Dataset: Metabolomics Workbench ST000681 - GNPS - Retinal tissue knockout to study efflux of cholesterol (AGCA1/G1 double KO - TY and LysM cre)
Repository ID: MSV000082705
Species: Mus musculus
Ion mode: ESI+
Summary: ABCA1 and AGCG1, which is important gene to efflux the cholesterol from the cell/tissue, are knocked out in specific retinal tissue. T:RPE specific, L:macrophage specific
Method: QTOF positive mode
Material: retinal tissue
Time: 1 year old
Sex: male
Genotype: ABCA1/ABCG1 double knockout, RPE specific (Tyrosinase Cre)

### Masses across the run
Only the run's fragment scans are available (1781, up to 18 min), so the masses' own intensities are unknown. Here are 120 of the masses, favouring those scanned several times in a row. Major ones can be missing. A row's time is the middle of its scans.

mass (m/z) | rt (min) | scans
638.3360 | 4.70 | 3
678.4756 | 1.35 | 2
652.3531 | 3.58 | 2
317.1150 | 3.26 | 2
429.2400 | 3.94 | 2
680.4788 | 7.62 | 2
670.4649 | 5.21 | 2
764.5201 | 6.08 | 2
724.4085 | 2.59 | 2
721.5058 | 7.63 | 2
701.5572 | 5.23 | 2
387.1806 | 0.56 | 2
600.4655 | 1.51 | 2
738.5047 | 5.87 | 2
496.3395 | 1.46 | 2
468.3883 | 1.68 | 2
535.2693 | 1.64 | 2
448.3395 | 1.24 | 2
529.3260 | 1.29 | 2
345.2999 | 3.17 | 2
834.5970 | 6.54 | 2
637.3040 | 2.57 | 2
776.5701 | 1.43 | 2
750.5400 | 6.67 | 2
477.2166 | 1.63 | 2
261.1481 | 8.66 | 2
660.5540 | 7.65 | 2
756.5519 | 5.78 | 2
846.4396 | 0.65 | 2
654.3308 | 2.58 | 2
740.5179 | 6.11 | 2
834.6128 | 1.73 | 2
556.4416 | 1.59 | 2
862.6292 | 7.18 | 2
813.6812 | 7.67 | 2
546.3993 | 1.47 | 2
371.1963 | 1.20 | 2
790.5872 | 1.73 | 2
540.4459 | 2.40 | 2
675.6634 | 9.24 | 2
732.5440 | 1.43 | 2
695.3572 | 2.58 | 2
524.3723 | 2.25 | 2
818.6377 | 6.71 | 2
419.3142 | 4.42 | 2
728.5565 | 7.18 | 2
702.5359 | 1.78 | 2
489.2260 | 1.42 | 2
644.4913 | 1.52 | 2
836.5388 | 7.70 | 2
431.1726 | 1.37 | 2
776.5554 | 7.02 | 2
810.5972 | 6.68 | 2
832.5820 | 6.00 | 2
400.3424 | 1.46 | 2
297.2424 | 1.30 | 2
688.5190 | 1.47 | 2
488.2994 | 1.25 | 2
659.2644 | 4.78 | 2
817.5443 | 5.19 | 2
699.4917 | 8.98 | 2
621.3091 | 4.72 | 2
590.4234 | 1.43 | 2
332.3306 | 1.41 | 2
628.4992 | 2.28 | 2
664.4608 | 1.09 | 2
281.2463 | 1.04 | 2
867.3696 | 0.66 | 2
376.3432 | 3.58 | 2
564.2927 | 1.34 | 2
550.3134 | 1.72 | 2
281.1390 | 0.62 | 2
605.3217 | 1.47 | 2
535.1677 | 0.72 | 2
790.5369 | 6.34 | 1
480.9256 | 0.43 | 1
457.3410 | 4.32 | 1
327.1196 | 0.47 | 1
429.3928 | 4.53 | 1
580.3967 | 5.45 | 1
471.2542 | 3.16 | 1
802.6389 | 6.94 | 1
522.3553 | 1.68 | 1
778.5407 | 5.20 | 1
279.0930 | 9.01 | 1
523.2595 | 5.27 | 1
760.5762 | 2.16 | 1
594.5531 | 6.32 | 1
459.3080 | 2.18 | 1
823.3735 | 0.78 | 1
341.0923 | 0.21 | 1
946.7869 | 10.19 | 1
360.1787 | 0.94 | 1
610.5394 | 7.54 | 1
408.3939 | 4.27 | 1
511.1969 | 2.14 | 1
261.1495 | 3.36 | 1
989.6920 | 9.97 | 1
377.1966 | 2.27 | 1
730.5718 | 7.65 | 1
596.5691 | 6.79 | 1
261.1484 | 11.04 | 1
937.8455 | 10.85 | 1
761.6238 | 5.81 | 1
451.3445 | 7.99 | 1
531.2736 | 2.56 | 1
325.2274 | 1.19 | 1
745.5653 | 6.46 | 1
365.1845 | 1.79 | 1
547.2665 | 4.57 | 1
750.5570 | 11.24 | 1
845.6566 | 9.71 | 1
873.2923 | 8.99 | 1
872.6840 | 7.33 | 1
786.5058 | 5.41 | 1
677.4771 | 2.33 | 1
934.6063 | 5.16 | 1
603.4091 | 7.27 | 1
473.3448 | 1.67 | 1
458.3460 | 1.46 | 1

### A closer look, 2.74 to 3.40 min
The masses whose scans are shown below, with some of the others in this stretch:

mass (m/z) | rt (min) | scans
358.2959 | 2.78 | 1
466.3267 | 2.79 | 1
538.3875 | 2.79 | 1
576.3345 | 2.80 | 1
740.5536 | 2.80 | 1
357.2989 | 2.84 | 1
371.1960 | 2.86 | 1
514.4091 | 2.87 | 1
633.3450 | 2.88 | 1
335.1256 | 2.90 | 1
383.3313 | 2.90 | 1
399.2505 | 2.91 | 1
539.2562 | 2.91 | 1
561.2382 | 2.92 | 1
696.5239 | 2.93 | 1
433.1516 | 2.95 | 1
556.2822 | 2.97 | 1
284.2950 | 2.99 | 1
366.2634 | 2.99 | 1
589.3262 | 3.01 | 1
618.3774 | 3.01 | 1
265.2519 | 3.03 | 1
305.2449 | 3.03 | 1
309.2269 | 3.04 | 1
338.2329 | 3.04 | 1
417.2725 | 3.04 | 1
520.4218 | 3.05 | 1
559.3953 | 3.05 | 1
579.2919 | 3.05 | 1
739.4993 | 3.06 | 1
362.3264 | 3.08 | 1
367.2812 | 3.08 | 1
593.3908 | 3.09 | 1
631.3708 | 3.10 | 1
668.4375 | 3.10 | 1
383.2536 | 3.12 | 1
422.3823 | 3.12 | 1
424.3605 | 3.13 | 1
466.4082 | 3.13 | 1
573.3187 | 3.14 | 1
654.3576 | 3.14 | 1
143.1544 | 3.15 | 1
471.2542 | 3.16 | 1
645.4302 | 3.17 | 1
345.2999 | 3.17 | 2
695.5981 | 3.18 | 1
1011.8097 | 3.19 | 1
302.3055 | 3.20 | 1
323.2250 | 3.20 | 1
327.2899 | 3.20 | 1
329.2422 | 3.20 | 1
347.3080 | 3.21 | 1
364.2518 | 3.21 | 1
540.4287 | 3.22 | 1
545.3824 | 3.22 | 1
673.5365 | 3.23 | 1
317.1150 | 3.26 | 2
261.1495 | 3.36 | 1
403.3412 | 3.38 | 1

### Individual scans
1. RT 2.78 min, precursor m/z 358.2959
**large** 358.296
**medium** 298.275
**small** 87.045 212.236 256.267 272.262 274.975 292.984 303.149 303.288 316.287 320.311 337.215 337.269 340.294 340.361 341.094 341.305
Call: Ion formula C20H40NO4+; adduct and structure open. Confidence 0.99.
Peaks: 358.296 = C20H40NO4+ precursor | 316.287 = C18H38NO3+ (loss of C2H2O) | 303.288 = C18H39O3+ (loss of C2HNO) | 298.275 = C18H36NO2+ (loss of C2H4O2) | 212.236 = C14H30N+ | 87.045 = C4H7O2+

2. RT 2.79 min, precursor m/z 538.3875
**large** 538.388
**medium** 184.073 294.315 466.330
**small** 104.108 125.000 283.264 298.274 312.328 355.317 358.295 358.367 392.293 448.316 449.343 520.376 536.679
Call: Level 3: LPC 19:0 | C27H56NO7P | [M+H]+.
Peaks: 538.388 = C27H57NO7P+ precursor | 520.376 = C27H55NO6P+ (loss of H2O) | 466.330 = C23H49NO6P+ (loss of C4H8O) | 448.316 = C23H47NO5P+ (loss of C4H10O2) | 358.295 = C20H40NO4+ | 312.328 = C20H42NO+ | 294.315 = C20H40N+ | 283.264 = C18H35O2+ | 184.073 = C5H15NO4P+ | 104.108 = C5H14NO+

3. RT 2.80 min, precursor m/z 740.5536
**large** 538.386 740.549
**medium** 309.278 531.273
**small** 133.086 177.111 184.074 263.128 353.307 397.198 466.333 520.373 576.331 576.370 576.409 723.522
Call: Tentative formulas, best first: C42H79NO7P+ 0.23.

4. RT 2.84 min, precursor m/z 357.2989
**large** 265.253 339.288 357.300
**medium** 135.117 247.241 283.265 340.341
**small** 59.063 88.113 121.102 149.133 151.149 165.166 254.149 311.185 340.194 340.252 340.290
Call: Tentative: MG 18:1 (C21H40O4, [M+H]+). Double-bond position and branching are not determined. Compound class: monoacylglycerol.
Peaks: 357.300 = C21H41O4+ precursor | 339.288 = C21H39O3+ (loss of H2O) | 283.265 = C18H35O2+ (loss of C3H6O2) | 265.253 = C18H33O+ (loss of C3H8O3) | 247.241 = C18H31+ | 149.133 = C11H17+ | 135.117 = C10H15+ | 121.102 = C9H13+

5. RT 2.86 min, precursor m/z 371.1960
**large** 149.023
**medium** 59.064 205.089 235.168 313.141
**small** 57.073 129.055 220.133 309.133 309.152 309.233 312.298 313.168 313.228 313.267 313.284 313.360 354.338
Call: Ion formula probably C21H27N2O4+. Confidence 0.78.
Peaks: 235.168 = C15H23O2+ | 149.023 = C8H5O3+

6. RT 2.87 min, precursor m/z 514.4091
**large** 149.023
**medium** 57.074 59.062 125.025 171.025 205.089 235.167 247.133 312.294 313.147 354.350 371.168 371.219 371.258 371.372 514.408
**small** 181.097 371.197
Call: Ion formula probably C29H56NO6+.

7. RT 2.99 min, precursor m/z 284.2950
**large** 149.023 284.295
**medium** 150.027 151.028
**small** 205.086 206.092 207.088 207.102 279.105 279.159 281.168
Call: Ion formula probably C18H38NO+. Some main peaks are unassigned, so the spectrum may be mixed.

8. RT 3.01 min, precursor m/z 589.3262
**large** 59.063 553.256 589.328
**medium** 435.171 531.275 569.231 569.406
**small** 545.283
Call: Ion formula probably C35H45N2O6+. Another ion of the same compound would help confirm this. Some main peaks are unassigned, so the spectrum may be mixed.

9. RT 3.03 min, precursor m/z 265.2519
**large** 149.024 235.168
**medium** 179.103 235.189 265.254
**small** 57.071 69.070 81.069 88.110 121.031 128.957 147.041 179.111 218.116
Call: Ion formula probably C18H33O+. Another ion of the same compound would help confirm this. Some main peaks are unassigned, so the spectrum may be mixed.

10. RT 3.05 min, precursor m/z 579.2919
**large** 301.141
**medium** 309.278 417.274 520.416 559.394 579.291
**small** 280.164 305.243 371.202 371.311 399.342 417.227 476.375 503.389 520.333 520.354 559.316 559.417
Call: Ion formula probably C32H44NaO8+. Confidence 0.78.
Peaks: 579.291 = C32H44NaO8+ precursor | 301.141 = C16H22NaO4+

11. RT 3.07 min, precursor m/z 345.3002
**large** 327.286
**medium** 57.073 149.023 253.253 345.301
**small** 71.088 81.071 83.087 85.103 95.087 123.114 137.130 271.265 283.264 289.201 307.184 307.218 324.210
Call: Ion formula C20H41O4+; adduct and structure open. This scan alone may not settle the call.

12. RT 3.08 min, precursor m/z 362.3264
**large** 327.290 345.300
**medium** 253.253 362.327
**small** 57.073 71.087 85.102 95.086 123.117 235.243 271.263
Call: Likely the lipid MG 17:0 (C20H40O4, [M+NH4]+). Confidence 0.83.
Peaks: 362.327 = C20H44NO4+ precursor | 345.300 = C20H41O4+ (loss of NH3) | 327.290 = C20H39O3+ (loss of H2O + NH3) | 271.263 = C17H35O2+ (loss of C3H9NO2) | 253.253 = C17H33O+

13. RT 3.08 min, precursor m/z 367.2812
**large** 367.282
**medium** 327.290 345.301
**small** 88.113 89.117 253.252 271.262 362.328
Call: Appears at about the same time as scan 12, and together they fit one molecule, C20H40O4, as [M+NH4]+ there and [M+Na]+ here. The ion is then C20H40NaO4+.
Peaks: 367.282 = C20H40NaO4+ precursor | 327.290 = C20H39O3+ (loss of HNaO) | 271.262 = C17H35O2+ (loss of C3H5NaO2) | 253.252 = C17H33O+

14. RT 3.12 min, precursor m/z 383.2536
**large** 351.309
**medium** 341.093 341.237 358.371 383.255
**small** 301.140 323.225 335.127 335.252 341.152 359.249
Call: Elutes with scan 12, and the two masses fit one molecule, C20H40O4, as [M+NH4]+ there and [M+K]+ here. So this ion is probably C20H40KO4+.

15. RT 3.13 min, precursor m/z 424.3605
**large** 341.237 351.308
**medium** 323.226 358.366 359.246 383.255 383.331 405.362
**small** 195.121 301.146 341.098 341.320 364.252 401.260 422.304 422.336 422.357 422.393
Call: Ion formula probably C22H50NO6+. The call may need more than this one scan. Some main peaks are unassigned, so the spectrum may be mixed.

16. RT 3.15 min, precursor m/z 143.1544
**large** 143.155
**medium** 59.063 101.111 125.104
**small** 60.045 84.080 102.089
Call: Low-mass fragments fit 84.080 C5H10N+.

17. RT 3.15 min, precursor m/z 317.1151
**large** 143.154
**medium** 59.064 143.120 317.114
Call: Ion formula C16H22KO4+; adduct and structure open. This scan alone may not settle the call. Some main peaks are unassigned, so the spectrum may be mixed.

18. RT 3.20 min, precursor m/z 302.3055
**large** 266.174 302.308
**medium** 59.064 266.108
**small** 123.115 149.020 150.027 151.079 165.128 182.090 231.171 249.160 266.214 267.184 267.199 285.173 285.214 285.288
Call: Ion formula probably C18H40NO2+. This scan alone may not settle the call.

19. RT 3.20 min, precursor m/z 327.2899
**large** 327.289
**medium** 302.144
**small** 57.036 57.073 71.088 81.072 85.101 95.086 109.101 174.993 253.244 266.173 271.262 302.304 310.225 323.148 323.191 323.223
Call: Ion formula probably C20H39O3+.

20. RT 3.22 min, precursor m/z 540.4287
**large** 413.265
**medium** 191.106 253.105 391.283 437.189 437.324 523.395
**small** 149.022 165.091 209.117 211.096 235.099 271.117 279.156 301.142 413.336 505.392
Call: Ion formula probably C31H58NO6+. Another ion of the same compound would help confirm this. Some main peaks are unassigned, so the spectrum may be mixed.

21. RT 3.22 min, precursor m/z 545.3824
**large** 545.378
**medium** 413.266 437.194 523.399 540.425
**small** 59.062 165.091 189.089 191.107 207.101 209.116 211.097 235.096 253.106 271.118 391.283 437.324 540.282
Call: [M+Na]+ of C31H54O6; best candidate, uncertain: CC(CCC(=O)OCCCCCCCO)C1CCC2C3C(O)CC4CC(O)CCC4(C)C3CC(O)C12C. Confidence 0.57.
Possible structures for C31H54O6 [M+Na]+ (probability): CC(CCC(=O)OCCCCCCCO)C1CCC2C3C(O)CC4CC(O)CCC4(C)C3CC(O)C12C (0.57) | CC(CCC(=O)OCCCCCCCO)C1CCC2C3C(O)C(O)C4CC(O)CCC4(C)C3CCC12C (in silico) (0.03) | not listed (0.40)
Peaks: 545.378 = C31H54NaO6+ precursor | 413.266 = C24H38NaO4+ | 211.097 = C11H15O4+ | 191.107 = C12H15O2+ | 189.089 = C10H14NaO2+ | 165.091 = C10H13O2+

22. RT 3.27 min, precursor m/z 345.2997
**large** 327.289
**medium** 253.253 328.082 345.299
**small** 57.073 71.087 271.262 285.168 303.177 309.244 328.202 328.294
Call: A weak lead: MG 17:0, C20H40O4, [M+H]+. This scan alone may not settle the call. Confidence 0.58.
Peaks: 345.299 = C20H41O4+ precursor | 327.289 = C20H39O3+ (loss of H2O) | 271.262 = C17H35O2+ (loss of C3H6O2) | 253.253 = C17H33O+ (loss of C3H8O3)

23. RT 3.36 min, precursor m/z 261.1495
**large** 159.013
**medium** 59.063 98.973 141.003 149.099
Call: Ion formula probably C16H21O3+. This scan alone may not settle the call. Some main peaks are unassigned, so the spectrum may be mixed.

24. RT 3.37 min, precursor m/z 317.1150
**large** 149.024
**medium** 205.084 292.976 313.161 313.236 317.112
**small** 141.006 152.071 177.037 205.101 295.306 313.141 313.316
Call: Ion formula probably C16H22KO4+. Another ion of the same compound would help confirm this. Confidence 0.51.
Peaks: 317.112 = C16H22KO4+ precursor | 149.024 = C8H5O3+

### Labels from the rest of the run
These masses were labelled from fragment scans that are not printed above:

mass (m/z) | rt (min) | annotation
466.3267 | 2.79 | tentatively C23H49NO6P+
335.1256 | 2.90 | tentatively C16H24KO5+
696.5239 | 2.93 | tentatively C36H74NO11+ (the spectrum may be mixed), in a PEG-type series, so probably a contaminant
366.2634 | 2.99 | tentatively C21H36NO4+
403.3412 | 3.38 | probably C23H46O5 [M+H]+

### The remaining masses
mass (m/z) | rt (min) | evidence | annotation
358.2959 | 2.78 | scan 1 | C20H40NO4+
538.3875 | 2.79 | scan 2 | LPC 19:0, C27H56NO7P [M+H]+
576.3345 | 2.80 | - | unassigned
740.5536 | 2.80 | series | likely an ethoxylated polymer, in a series 44.026 Da apart in neutral mass
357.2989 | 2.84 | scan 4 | tentatively MG 18:1 or an isomer, C21H40O4 [M+H]+
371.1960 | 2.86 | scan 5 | tentatively C21H27N2O4+
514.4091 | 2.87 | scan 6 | tentatively C29H56NO6+
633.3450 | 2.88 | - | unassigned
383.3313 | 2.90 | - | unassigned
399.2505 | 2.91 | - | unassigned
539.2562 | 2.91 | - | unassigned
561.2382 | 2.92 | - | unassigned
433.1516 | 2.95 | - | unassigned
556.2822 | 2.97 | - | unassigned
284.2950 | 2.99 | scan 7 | tentatively C18H38NO+ (the spectrum may be mixed)
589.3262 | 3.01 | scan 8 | tentatively C35H45N2O6+ (the spectrum may be mixed)
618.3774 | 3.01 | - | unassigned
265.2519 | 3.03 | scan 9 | tentatively C18H33O+ (the spectrum may be mixed)
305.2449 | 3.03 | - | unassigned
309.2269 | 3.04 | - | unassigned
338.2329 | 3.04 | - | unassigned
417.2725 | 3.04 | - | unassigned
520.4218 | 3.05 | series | likely an ethoxylated polymer, in a series 44.026 Da apart in neutral mass
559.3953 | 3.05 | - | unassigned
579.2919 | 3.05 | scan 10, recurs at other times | tentatively C32H44NaO8+ (perhaps background, or a peak's tail)
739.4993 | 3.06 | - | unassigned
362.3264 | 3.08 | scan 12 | likely MG 17:0, C20H40O4 [M+NH4]+
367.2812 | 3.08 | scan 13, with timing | probably [M+Na]+ of the molecule that gives 362.3264 (likely MG 17:0)
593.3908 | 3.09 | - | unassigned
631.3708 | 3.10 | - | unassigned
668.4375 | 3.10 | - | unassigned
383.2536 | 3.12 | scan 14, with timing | probably [M+K]+ of the molecule that gives 362.3264 (likely MG 17:0)
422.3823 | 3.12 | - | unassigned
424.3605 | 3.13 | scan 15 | tentatively C22H50NO6+ (the spectrum may be mixed)
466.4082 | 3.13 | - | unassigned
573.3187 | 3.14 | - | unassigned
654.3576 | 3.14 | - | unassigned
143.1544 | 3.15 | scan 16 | unassigned
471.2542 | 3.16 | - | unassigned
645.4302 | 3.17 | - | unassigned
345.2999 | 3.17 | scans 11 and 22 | tentatively MG 17:0, C20H40O4 [M+H]+
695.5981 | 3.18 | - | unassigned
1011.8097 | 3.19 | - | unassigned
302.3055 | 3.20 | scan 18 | tentatively C18H40NO2+
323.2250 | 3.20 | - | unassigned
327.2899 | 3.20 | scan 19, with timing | probably [M+H-H2O]+ of the molecule that gives 345.2999 (tentatively MG 17:0)
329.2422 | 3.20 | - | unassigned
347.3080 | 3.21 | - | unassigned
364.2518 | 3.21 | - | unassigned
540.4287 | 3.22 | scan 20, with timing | probably [M+NH4]+ of the molecule that gives 545.3824 (C31H54O6)
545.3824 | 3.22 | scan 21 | tentatively CC(CCC(=O)OCCCCCCCO)C1CCC2C3C(O)CC4CC(O)CCC4(C)C3CC(O)C12C, C31H54O6 [M+Na]+
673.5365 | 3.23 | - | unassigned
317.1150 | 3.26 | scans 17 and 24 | probably C16H22KO4+ (the spectrum may be mixed)
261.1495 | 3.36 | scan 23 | tentatively C16H21O3+ (the spectrum may be mixed)

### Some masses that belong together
- At 3.08 min, 3 masses probably come from one molecule, likely MG 17:0 (C20H40O4): 362.3264 [M+NH4]+, 367.2812 [M+Na]+ and 383.2536 [M+K]+.
- At 3.17 min, 2 masses probably come from one molecule, tentatively MG 17:0 (C20H40O4): 345.2999 [M+H]+ and 327.2899 [M+H-H2O]+.
- At 3.22 min, 2 masses probably come from one molecule, tentatively CC(CCC(=O)OCCCCCCCO)C1CCC2C3C(O)CC4CC(O)CCC4(C)C3CC(O)C12C (C31H54O6): 545.3824 [M+Na]+ and 540.4287 [M+NH4]+.